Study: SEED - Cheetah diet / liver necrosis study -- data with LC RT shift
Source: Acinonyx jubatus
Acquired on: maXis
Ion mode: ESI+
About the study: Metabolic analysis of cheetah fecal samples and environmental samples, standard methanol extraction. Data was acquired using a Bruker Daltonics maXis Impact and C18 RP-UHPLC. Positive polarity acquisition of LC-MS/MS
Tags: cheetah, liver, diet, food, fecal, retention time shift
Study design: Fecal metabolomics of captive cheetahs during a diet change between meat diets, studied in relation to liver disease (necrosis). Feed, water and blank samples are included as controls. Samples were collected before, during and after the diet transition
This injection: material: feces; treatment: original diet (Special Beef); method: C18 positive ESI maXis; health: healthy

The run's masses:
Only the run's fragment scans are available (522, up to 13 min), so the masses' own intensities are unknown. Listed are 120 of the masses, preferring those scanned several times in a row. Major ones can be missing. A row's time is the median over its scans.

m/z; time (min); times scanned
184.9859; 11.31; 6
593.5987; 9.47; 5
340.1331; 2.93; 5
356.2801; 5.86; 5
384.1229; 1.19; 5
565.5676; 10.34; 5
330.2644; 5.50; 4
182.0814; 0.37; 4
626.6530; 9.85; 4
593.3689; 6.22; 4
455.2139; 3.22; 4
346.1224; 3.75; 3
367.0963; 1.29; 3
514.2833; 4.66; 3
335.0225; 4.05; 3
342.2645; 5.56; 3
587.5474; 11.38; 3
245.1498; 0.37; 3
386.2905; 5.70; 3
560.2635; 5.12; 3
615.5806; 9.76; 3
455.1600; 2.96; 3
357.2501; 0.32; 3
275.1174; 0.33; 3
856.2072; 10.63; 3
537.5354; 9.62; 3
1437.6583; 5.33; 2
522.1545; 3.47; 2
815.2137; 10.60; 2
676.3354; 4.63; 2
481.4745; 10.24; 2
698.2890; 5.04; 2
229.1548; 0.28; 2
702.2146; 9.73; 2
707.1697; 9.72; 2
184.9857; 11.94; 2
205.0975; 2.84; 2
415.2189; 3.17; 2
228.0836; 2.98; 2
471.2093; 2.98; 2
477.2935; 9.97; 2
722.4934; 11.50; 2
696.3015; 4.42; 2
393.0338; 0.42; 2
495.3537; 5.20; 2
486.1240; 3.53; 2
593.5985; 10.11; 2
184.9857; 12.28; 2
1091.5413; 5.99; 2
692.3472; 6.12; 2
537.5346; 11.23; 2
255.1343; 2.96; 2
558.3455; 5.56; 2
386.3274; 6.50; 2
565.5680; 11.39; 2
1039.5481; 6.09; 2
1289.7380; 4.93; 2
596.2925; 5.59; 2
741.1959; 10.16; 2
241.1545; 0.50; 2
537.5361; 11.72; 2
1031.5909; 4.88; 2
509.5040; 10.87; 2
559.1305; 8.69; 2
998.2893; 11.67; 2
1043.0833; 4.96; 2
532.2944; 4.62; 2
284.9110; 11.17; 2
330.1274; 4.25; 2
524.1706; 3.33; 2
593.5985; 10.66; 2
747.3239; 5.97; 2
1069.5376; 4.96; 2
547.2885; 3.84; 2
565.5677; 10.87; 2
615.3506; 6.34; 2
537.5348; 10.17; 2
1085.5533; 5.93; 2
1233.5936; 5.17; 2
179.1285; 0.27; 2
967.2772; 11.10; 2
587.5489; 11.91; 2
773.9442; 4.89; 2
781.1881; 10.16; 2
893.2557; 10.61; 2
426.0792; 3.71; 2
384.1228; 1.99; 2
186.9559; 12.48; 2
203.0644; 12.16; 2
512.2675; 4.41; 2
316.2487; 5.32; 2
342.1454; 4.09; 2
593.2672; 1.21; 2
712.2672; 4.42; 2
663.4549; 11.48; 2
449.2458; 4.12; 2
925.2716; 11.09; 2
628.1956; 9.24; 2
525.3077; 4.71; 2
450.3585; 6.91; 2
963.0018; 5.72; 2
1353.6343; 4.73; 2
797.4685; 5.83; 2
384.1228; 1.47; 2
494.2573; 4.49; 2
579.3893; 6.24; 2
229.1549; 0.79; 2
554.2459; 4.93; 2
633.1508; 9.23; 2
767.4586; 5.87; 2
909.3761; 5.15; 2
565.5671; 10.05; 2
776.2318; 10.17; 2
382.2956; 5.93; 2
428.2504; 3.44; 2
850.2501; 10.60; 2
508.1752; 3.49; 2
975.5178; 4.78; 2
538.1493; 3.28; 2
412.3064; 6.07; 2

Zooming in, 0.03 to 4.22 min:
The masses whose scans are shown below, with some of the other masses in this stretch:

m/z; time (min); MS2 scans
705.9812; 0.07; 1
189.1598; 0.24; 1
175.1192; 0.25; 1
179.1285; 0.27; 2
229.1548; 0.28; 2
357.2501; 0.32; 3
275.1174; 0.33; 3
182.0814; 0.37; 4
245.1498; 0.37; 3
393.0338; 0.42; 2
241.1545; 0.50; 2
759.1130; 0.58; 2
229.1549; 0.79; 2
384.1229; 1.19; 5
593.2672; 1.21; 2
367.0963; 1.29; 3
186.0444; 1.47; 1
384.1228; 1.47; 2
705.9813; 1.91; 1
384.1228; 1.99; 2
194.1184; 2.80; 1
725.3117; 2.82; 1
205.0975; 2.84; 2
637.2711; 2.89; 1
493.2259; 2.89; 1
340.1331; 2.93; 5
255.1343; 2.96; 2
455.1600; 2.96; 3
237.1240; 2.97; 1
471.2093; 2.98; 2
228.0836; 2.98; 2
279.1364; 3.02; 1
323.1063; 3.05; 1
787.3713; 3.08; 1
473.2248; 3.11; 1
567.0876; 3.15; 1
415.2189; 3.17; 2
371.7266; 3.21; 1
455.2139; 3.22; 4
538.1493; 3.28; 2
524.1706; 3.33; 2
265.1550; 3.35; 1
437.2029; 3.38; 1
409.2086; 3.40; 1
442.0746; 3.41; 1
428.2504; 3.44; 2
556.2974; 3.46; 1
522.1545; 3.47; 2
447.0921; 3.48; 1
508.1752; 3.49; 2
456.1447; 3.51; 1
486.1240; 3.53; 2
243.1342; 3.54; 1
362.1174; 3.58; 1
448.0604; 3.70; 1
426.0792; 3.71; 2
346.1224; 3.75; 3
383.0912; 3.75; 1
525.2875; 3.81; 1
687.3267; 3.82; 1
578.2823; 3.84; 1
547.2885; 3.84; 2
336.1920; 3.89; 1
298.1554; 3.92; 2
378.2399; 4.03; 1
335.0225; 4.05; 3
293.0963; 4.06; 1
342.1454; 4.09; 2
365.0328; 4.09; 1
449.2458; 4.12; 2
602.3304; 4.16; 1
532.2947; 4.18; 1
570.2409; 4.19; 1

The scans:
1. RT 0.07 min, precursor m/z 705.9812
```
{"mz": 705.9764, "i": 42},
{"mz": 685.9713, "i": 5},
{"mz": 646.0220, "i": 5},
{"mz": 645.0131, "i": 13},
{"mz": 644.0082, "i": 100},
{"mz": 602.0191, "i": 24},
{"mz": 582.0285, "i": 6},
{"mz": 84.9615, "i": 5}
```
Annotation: Unknown.

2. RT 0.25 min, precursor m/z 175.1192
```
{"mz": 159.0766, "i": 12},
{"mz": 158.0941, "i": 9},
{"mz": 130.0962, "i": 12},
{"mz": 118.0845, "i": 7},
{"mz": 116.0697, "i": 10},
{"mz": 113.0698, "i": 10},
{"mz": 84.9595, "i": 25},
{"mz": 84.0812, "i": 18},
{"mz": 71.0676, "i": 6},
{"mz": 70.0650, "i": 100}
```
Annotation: Likely formula C6H14N4O2 ([M+H]+, ion C6H15N4O2+). Confidence 0.72.
Candidates for C6H14N4O2 [M+H]+, with the chance of each:
- 2-amino-5-(carbamoylamino)pentanamide, NC(=O)NCCCC(N)C(N)=O, p=0.21
- Arginine, NC(N)=NCCCC(N)C(=O)O, p=0.04
- something else, p=0.75

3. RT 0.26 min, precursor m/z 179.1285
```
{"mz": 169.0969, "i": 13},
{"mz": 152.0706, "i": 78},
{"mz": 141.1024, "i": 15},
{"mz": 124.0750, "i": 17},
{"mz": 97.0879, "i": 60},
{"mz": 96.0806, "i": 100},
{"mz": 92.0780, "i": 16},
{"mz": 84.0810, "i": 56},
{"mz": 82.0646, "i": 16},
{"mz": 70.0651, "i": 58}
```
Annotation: Ion formula probably C9H15N4+. This spectrum alone may not be enough to confirm it. Confidence 0.76.

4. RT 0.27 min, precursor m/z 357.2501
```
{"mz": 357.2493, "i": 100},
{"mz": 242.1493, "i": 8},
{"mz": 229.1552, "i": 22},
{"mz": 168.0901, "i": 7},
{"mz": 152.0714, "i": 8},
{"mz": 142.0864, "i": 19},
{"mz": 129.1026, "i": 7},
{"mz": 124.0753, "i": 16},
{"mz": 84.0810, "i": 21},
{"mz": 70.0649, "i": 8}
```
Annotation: Ion formula probably C17H33N4O4+. This spectrum alone may not be enough to confirm it. Confidence 0.55.

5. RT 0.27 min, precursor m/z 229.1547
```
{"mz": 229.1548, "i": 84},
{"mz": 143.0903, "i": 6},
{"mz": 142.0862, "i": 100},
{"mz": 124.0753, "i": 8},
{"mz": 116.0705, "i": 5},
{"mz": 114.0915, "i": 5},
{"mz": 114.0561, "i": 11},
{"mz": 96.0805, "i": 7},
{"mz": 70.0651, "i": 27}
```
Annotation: Fragment formulas: 142.0862 C7H12NO2+, 70.0651 C4H8N+. [M]+ of C11H21N2O3; best candidate, uncertain: Tmap, CC(C(=O)N1CCCC1C(=O)[O-])[N+](C)(C)C. Confidence 0.67.
Candidates, with the chance of each:
- Tmap, CC(C(=O)N1CCCC1C(=O)[O-])[N+](C)(C)C as [M]+, p=0.67
- C[N+](C)(C)CCC(=O)N1CCCC1C(=O)O as [M]+ (in silico), p=0.03
- something else, p=0.30

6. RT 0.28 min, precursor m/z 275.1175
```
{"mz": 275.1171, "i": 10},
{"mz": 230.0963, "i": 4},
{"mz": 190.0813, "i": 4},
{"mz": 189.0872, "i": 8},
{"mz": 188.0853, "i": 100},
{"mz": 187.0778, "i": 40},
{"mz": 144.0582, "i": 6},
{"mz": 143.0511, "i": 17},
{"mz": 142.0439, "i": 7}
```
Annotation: Tentative formulas, best first: C10H19N4O3S+, score 0.12.

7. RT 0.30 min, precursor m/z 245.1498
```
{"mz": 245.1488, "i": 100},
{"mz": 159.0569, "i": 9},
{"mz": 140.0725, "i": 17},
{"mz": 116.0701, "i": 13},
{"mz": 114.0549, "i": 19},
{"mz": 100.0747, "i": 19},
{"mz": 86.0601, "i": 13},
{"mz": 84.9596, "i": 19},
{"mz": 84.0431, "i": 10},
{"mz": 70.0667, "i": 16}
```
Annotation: Fragments: 114.0549 C5H8NO2+, 100.0747 C5H10NO+. Ion formula probably C11H21N2O4+.

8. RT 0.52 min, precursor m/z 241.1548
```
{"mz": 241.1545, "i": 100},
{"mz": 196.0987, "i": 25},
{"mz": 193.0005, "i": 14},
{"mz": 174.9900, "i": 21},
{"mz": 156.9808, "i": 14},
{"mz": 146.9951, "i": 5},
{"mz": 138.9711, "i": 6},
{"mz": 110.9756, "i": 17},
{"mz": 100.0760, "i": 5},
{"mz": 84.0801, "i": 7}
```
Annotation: Ion formula probably C12H21N2O3+. A better scan would help confirm this.

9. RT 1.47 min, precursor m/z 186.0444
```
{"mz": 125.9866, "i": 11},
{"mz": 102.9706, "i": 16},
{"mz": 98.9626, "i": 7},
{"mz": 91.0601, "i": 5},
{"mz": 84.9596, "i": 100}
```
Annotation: Probably not a sample metabolite as such: calcium adduct ion, CaC6H12NO3+. Confidence 0.54.

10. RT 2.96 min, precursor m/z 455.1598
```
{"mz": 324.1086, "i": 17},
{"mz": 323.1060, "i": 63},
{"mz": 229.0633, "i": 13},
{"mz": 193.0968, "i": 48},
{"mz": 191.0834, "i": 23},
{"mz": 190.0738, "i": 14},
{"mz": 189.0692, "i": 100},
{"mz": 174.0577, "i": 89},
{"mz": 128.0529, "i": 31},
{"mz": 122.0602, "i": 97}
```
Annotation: Fragment formulas: 174.0577 C7H12NO2S+, 122.0602 C7H8NO+. Likely formula C19H26N4O7S ([M+H]+, ion C19H27N4O7S+). Confidence 0.82. Class: Carboxylic acids and derivatives.
Candidates for C19H26N4O7S [M+H]+, with the chance of each:
- CC(N)C(=O)NC(C(=O)NC(C(=O)O)C1NC(C(=O)O)C(C)(C)S1)c1ccc(O)cc1 (in silico), p=0.10
- something else, p=0.90

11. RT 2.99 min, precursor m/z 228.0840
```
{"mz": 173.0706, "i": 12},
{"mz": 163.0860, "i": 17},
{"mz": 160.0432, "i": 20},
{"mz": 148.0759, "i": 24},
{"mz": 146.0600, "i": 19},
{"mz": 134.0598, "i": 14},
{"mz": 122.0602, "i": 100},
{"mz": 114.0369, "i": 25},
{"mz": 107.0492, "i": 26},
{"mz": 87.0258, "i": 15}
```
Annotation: Unassigned.

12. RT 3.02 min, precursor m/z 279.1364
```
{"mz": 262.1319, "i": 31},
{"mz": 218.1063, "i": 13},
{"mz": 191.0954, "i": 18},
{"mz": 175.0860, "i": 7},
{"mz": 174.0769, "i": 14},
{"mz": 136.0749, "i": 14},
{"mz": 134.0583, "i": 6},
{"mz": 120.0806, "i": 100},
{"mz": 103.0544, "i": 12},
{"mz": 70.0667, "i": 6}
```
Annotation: By mass alone: 120.0806 C8H10N+, 103.0544 C8H7+.

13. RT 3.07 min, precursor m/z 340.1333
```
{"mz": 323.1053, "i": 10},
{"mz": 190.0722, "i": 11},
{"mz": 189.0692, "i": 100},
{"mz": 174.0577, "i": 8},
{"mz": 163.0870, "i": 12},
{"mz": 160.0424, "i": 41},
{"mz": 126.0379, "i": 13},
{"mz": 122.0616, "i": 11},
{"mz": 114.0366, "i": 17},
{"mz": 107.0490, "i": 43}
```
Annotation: Losses from the precursor: NH3 to 323.1053. [M+H]+ of C15H21N3O4S; best candidate, uncertain: CC1(C)SC(CNC(=O)C(N)c2ccc(O)cc2)NC1C(=O)O. Confidence 0.62. Class: Carboxylic acids and derivatives.
Candidates for C15H21N3O4S [M+H]+, with the chance of each:
- CC1(C)SC(CNC(=O)C(N)c2ccc(O)cc2)NC1C(=O)O, p=0.62
- something else, p=0.38

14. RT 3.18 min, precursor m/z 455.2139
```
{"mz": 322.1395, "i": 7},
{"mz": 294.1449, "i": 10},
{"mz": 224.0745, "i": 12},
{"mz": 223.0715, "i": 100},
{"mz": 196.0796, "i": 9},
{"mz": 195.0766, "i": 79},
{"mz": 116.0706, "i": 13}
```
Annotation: Ion formula probably C20H31N4O8+. This ion alone may not settle the call. Confidence 0.62.

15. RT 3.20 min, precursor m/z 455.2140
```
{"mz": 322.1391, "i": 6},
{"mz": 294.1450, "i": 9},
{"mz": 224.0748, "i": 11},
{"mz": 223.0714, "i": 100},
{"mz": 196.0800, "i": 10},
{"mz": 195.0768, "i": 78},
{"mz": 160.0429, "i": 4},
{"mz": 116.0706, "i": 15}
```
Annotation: Ion formula probably C20H31N4O8+. This ion alone may not settle the call. Confidence 0.52.

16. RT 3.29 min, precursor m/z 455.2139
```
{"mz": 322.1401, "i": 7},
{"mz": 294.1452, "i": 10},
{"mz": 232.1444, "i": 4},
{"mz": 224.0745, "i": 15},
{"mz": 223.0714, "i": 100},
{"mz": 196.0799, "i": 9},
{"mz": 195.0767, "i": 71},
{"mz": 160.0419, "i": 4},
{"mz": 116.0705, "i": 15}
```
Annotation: Ion formula probably C20H31N4O8+. This ion alone may not settle the call. Confidence 0.52.

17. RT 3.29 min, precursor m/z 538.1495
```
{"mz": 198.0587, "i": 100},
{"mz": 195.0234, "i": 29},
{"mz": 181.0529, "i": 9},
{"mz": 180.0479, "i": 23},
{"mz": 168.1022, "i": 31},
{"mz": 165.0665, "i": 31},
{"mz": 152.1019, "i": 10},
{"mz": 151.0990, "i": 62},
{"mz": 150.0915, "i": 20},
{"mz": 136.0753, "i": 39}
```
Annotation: Peaks explained: 198.0587 C9H12NO2S+, 168.1022 C9H14NO2+, 165.0665 C8H9N2O2+, 136.0753 C8H10NO+. Ion formula probably C23H28N3O10S+. Confidence 0.58.

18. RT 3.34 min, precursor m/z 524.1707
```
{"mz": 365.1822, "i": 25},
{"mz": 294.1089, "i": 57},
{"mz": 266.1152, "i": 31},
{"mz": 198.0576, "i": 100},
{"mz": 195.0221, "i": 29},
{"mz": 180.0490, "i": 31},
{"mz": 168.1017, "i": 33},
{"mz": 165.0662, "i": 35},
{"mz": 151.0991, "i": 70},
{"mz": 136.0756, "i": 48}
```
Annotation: Fragments: 294.1089 C13H16N3O5+, 198.0576 C9H12NO2S+, 136.0756 C8H10NO+. Ion formula probably C23H30N3O9S+. Confidence 0.65.

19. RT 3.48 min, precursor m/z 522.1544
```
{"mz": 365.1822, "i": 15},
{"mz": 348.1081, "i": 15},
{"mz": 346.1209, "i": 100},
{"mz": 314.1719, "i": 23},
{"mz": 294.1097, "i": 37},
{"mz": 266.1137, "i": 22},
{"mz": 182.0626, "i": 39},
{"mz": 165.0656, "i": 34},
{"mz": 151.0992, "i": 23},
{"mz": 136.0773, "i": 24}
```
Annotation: Losses from the precursor: C6H8O6 to 346.1209. Likely formula C23H27N3O9S ([M+H]+, ion C23H28N3O9S+). Confidence 0.72. Class: Organooxygen compounds. A better scan would help confirm this.

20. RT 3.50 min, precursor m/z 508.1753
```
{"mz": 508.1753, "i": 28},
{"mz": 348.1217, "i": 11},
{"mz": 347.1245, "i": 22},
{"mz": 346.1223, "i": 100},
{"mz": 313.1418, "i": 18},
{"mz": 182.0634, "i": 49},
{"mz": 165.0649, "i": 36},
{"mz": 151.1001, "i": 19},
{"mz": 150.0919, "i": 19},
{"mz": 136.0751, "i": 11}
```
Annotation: Losses from the precursor: C6H10O5 to 346.1223. Fragments: 346.1223 C17H20N3O3S+, 182.0634 C9H12NOS+, 165.0649 C8H9N2O2+, 150.0919 C9H12NO+, 136.0751 C8H10NO+. Ion formula probably C23H30N3O8S+. Confidence 0.63.
Candidates for C23H29N3O8S [M+H]+, with the chance of each:
- COc1cc2[nH]c(SCc3ncc(C)c(OC)c3C)nc2cc1OC1OC(CO)C(O)C(O)C1O (in silico), p=0.11
- something else, p=0.89

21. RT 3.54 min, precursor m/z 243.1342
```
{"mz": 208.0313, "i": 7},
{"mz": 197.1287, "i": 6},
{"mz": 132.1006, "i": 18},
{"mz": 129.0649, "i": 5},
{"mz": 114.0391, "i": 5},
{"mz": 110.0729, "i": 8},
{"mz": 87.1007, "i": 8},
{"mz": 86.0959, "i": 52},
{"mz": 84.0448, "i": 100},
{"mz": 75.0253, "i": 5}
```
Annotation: Ion formula probably C11H19N2O4+. Possibly formed in the source. Confidence 0.66.

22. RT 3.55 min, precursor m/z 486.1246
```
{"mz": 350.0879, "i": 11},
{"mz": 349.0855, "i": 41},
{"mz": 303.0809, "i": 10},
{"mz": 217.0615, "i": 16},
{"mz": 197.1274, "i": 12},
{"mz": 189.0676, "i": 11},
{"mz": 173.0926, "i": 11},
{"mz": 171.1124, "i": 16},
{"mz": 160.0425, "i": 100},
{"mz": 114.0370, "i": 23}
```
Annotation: Unassigned.

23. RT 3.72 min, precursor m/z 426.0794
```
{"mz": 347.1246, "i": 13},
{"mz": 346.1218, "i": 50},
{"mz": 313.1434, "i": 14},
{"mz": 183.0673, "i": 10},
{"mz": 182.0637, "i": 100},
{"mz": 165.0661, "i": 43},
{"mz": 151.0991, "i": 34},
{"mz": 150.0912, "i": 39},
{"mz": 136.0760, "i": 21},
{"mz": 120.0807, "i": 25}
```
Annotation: Losses from the precursor: SO3 to 346.1218. Likely formula C17H19N3O6S2 ([M+H]+, ion C17H20N3O6S2+). Confidence 0.75.

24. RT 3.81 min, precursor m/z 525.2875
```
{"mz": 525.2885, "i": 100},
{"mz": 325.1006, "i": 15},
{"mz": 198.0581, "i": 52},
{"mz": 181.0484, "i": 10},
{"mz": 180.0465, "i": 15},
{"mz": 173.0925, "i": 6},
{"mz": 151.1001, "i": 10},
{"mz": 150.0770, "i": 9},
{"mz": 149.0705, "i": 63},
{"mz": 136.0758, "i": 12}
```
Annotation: Ion formula probably C22H46NaO12+. This ion alone may not settle the call.

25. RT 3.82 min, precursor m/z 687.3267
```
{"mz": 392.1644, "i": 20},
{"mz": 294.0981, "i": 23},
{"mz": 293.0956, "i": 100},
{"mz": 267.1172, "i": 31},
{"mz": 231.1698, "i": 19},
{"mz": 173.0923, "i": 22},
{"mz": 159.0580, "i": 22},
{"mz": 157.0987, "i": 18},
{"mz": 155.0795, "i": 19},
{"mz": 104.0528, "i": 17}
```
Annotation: By mass alone: 173.0923 C7H13N2O3+.

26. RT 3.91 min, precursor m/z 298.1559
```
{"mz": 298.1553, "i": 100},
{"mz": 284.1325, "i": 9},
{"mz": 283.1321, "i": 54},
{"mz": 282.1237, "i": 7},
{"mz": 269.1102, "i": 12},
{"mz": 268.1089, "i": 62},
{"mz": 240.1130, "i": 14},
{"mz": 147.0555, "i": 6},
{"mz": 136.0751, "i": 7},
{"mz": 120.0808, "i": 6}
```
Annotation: Fragment formulas: 282.1237 C16H16N3O2+, 268.1089 C15H14N3O2+, 240.1130 C14H14N3O+, 147.0555 C8H7N2O+, 136.0751 C8H10NO+, 120.0808 C8H10N+. [M+H]+ of C17H19N3O2; best candidate, uncertain: COc1ccc2nc(Cc3ncc(C)c(OC)c3C)[nH]c2c1. Confidence 0.52.
Candidates for C17H19N3O2 [M+H]+, with the chance of each:
- COc1ccc2nc(Cc3ncc(C)c(OC)c3C)[nH]c2c1, p=0.52
- C=C1C(C)=C(OC)C(C)=CN1c1nc2ccc(OC)cc2[nH]1, p=0.16
- COc1ccc2c(c1)=NC(C)(c1ncc(C)c(OC)c1C)N=2, p=0.04
- something else, p=0.28

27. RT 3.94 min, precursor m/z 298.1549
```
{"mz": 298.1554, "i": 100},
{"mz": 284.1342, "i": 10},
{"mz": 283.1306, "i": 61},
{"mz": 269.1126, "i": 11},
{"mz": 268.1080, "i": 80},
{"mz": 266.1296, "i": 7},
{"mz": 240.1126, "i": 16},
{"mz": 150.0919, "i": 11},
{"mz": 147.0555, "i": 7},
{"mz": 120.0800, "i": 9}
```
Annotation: Assigned product ions: 268.1080 C15H14N3O2+, 240.1126 C14H14N3O+. [M+H]+ of C17H19N3O2; best candidate, uncertain: COc1ccc2nc(Cc3ncc(C)c(OC)c3C)[nH]c2c1. Confidence 0.52.
Candidates for C17H19N3O2 [M+H]+, with the chance of each:
- COc1ccc2nc(Cc3ncc(C)c(OC)c3C)[nH]c2c1, p=0.52
- C=C1C(C)=C(OC)C(C)=CN1c1nc2ccc(OC)cc2[nH]1, p=0.16
- COc1ccc2c(c1)=NC(C)(c1ncc(C)c(OC)c1C)N=2, p=0.04
- something else, p=0.28

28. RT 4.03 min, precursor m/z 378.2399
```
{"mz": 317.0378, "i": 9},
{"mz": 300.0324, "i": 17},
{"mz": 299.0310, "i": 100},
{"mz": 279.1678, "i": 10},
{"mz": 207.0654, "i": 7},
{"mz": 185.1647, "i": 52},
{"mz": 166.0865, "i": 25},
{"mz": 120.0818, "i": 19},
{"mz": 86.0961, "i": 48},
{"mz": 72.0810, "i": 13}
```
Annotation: Ion formula probably C20H32N3O4+. A better scan would help confirm this. Confidence 0.87.

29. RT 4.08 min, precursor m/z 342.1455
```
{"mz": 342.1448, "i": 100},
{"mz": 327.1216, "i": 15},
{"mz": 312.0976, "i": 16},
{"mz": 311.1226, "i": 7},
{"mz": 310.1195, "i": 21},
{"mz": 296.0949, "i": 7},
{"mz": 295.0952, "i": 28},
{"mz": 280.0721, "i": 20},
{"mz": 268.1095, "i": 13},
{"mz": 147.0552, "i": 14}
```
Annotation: Losses from the precursor: CH4O to 310.1195. Fragment formulas: 310.1195 C17H16N3O3+, 280.0721 C15H10N3O3+. Ion formula probably C18H20N3O4+. Confidence 0.65.

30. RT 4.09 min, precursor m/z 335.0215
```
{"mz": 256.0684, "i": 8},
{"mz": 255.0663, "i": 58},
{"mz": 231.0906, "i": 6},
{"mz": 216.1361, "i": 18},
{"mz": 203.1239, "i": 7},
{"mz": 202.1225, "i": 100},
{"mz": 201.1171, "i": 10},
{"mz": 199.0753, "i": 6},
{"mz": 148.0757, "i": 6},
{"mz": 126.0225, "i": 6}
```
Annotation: The ion is C15H11O7S+. A better scan would help confirm this. Much of the strong signal is not assigned to this ion.

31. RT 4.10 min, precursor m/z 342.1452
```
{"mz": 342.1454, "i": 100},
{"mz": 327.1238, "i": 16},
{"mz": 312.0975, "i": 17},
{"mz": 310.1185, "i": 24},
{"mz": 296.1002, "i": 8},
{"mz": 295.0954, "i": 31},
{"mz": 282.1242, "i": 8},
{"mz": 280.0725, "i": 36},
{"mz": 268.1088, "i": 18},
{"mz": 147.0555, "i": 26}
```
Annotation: Losses from the precursor: CH4O to 310.1185, C2H4O2 to 282.1242. Fragments: 312.0975 C16H14N3O4+, 310.1185 C17H16N3O3+, 282.1242 C16H16N3O2+, 280.0725 C15H10N3O3+, 268.1088 C15H14N3O2+, 147.0555 C8H7N2O+. Ion formula probably C18H20N3O4+. Confidence 0.65.

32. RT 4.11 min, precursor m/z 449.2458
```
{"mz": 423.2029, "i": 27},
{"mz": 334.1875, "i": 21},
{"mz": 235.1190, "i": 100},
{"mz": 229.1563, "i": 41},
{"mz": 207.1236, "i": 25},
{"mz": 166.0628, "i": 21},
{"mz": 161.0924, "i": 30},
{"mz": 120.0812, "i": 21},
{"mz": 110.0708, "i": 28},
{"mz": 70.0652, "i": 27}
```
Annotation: Probably not a sample metabolite as such: magnesium adduct ion, MgC17H37N4O8+. Confidence 0.81.

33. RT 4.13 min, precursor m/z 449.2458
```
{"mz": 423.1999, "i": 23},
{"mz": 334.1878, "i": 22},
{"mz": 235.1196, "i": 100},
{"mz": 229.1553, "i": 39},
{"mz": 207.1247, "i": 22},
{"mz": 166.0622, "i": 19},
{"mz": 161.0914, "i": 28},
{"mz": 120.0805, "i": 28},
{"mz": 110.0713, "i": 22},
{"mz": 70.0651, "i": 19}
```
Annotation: Probably not a sample metabolite as such: magnesium adduct ion, MgC17H37N4O8+. Confidence 0.81.

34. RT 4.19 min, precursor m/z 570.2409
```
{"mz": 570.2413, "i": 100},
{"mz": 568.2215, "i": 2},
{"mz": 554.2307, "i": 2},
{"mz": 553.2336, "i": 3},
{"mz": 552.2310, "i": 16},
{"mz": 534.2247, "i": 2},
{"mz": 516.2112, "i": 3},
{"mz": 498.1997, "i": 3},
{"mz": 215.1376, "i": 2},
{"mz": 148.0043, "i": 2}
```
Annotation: Losses from the precursor: H2O to 552.2310.

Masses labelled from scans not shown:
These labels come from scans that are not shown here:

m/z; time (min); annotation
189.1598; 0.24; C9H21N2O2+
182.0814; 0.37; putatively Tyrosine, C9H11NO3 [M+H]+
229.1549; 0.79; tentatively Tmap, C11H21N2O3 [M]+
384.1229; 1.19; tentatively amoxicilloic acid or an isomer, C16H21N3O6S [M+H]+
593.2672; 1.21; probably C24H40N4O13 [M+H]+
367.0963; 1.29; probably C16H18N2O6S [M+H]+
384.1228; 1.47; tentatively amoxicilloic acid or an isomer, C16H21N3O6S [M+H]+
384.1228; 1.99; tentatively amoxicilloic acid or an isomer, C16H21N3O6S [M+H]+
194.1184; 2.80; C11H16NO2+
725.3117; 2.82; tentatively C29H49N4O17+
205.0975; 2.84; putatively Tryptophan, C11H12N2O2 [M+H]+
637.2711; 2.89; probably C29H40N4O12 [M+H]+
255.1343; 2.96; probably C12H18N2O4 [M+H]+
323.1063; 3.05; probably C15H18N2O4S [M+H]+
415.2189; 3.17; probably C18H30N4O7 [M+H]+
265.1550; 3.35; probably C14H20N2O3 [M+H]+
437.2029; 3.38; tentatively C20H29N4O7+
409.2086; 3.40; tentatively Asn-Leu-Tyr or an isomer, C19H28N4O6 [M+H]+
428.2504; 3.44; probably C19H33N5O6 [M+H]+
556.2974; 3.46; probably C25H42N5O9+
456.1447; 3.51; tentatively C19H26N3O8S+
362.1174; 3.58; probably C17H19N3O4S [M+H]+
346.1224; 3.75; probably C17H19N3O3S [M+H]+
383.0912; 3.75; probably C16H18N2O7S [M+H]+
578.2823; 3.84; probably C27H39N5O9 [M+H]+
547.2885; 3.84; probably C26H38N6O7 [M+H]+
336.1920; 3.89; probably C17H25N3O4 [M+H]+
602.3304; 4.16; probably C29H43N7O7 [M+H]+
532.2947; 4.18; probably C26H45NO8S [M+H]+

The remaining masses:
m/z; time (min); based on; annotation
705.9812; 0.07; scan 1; unassigned
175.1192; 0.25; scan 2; probably C6H14N4O2 [M+H]+
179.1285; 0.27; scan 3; tentatively C9H15N4+
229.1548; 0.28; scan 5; tentatively Tmap, C11H21N2O3 [M]+
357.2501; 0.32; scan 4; tentatively C17H33N4O4+
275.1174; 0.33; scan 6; unassigned
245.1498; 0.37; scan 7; tentatively C11H21N2O4+
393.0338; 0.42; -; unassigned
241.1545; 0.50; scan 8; tentatively C12H21N2O3+
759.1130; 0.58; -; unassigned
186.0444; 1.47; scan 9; probably a calcium adduct ion
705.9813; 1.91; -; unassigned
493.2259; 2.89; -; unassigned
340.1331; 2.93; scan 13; tentatively CC1(C)SC(CNC(=O)C(N)c2ccc(O)cc2)NC1C(=O)O, C15H21N3O4S [M+H]+
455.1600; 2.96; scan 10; probably C19H26N4O7S [M+H]+
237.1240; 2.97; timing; probably [M+H-H2O]+ of the molecule that gives 255.1343 (C12H18N2O4)
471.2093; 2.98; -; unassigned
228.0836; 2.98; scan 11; unassigned
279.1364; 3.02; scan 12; unassigned
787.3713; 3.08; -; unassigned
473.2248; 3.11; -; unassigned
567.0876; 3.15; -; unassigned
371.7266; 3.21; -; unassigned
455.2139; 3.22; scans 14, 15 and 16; tentatively C20H31N4O8+
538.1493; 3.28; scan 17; tentatively C23H28N3O10S+
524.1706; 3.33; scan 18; tentatively C23H30N3O9S+
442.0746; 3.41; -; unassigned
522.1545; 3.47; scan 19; probably C23H27N3O9S [M+H]+
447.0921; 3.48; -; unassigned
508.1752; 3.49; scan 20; tentatively C23H30N3O8S+
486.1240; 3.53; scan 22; unassigned
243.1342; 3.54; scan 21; tentatively C11H19N2O4+
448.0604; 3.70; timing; probably [M+Na]+ of the molecule that gives 426.0792 (C17H19N3O6S2)
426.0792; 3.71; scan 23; probably C17H19N3O6S2 [M+H]+
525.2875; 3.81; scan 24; tentatively C22H46NaO12+
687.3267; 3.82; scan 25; unassigned
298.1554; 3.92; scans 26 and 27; tentatively COc1ccc2nc(Cc3ncc(C)c(OC)c3C)[nH]c2c1, C17H19N3O2 [M+H]+
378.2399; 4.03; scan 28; tentatively C20H32N3O4+
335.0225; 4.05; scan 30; probably C15H11O7S+ (the spectrum may be mixed)
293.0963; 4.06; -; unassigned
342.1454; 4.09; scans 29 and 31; tentatively C18H20N3O4+
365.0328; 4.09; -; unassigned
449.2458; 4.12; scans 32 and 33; probably a magnesium adduct ion
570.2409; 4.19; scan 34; unassigned

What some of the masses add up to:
- At 2.96 min, 2 masses probably come from one molecule, C12H18N2O4: 255.1343 [M+H]+ and 237.1240 [M+H-H2O]+.
- At 3.71 min, 2 masses probably come from one molecule, C17H19N3O6S2: 426.0792 [M+H]+ and 448.0604 [M+Na]+.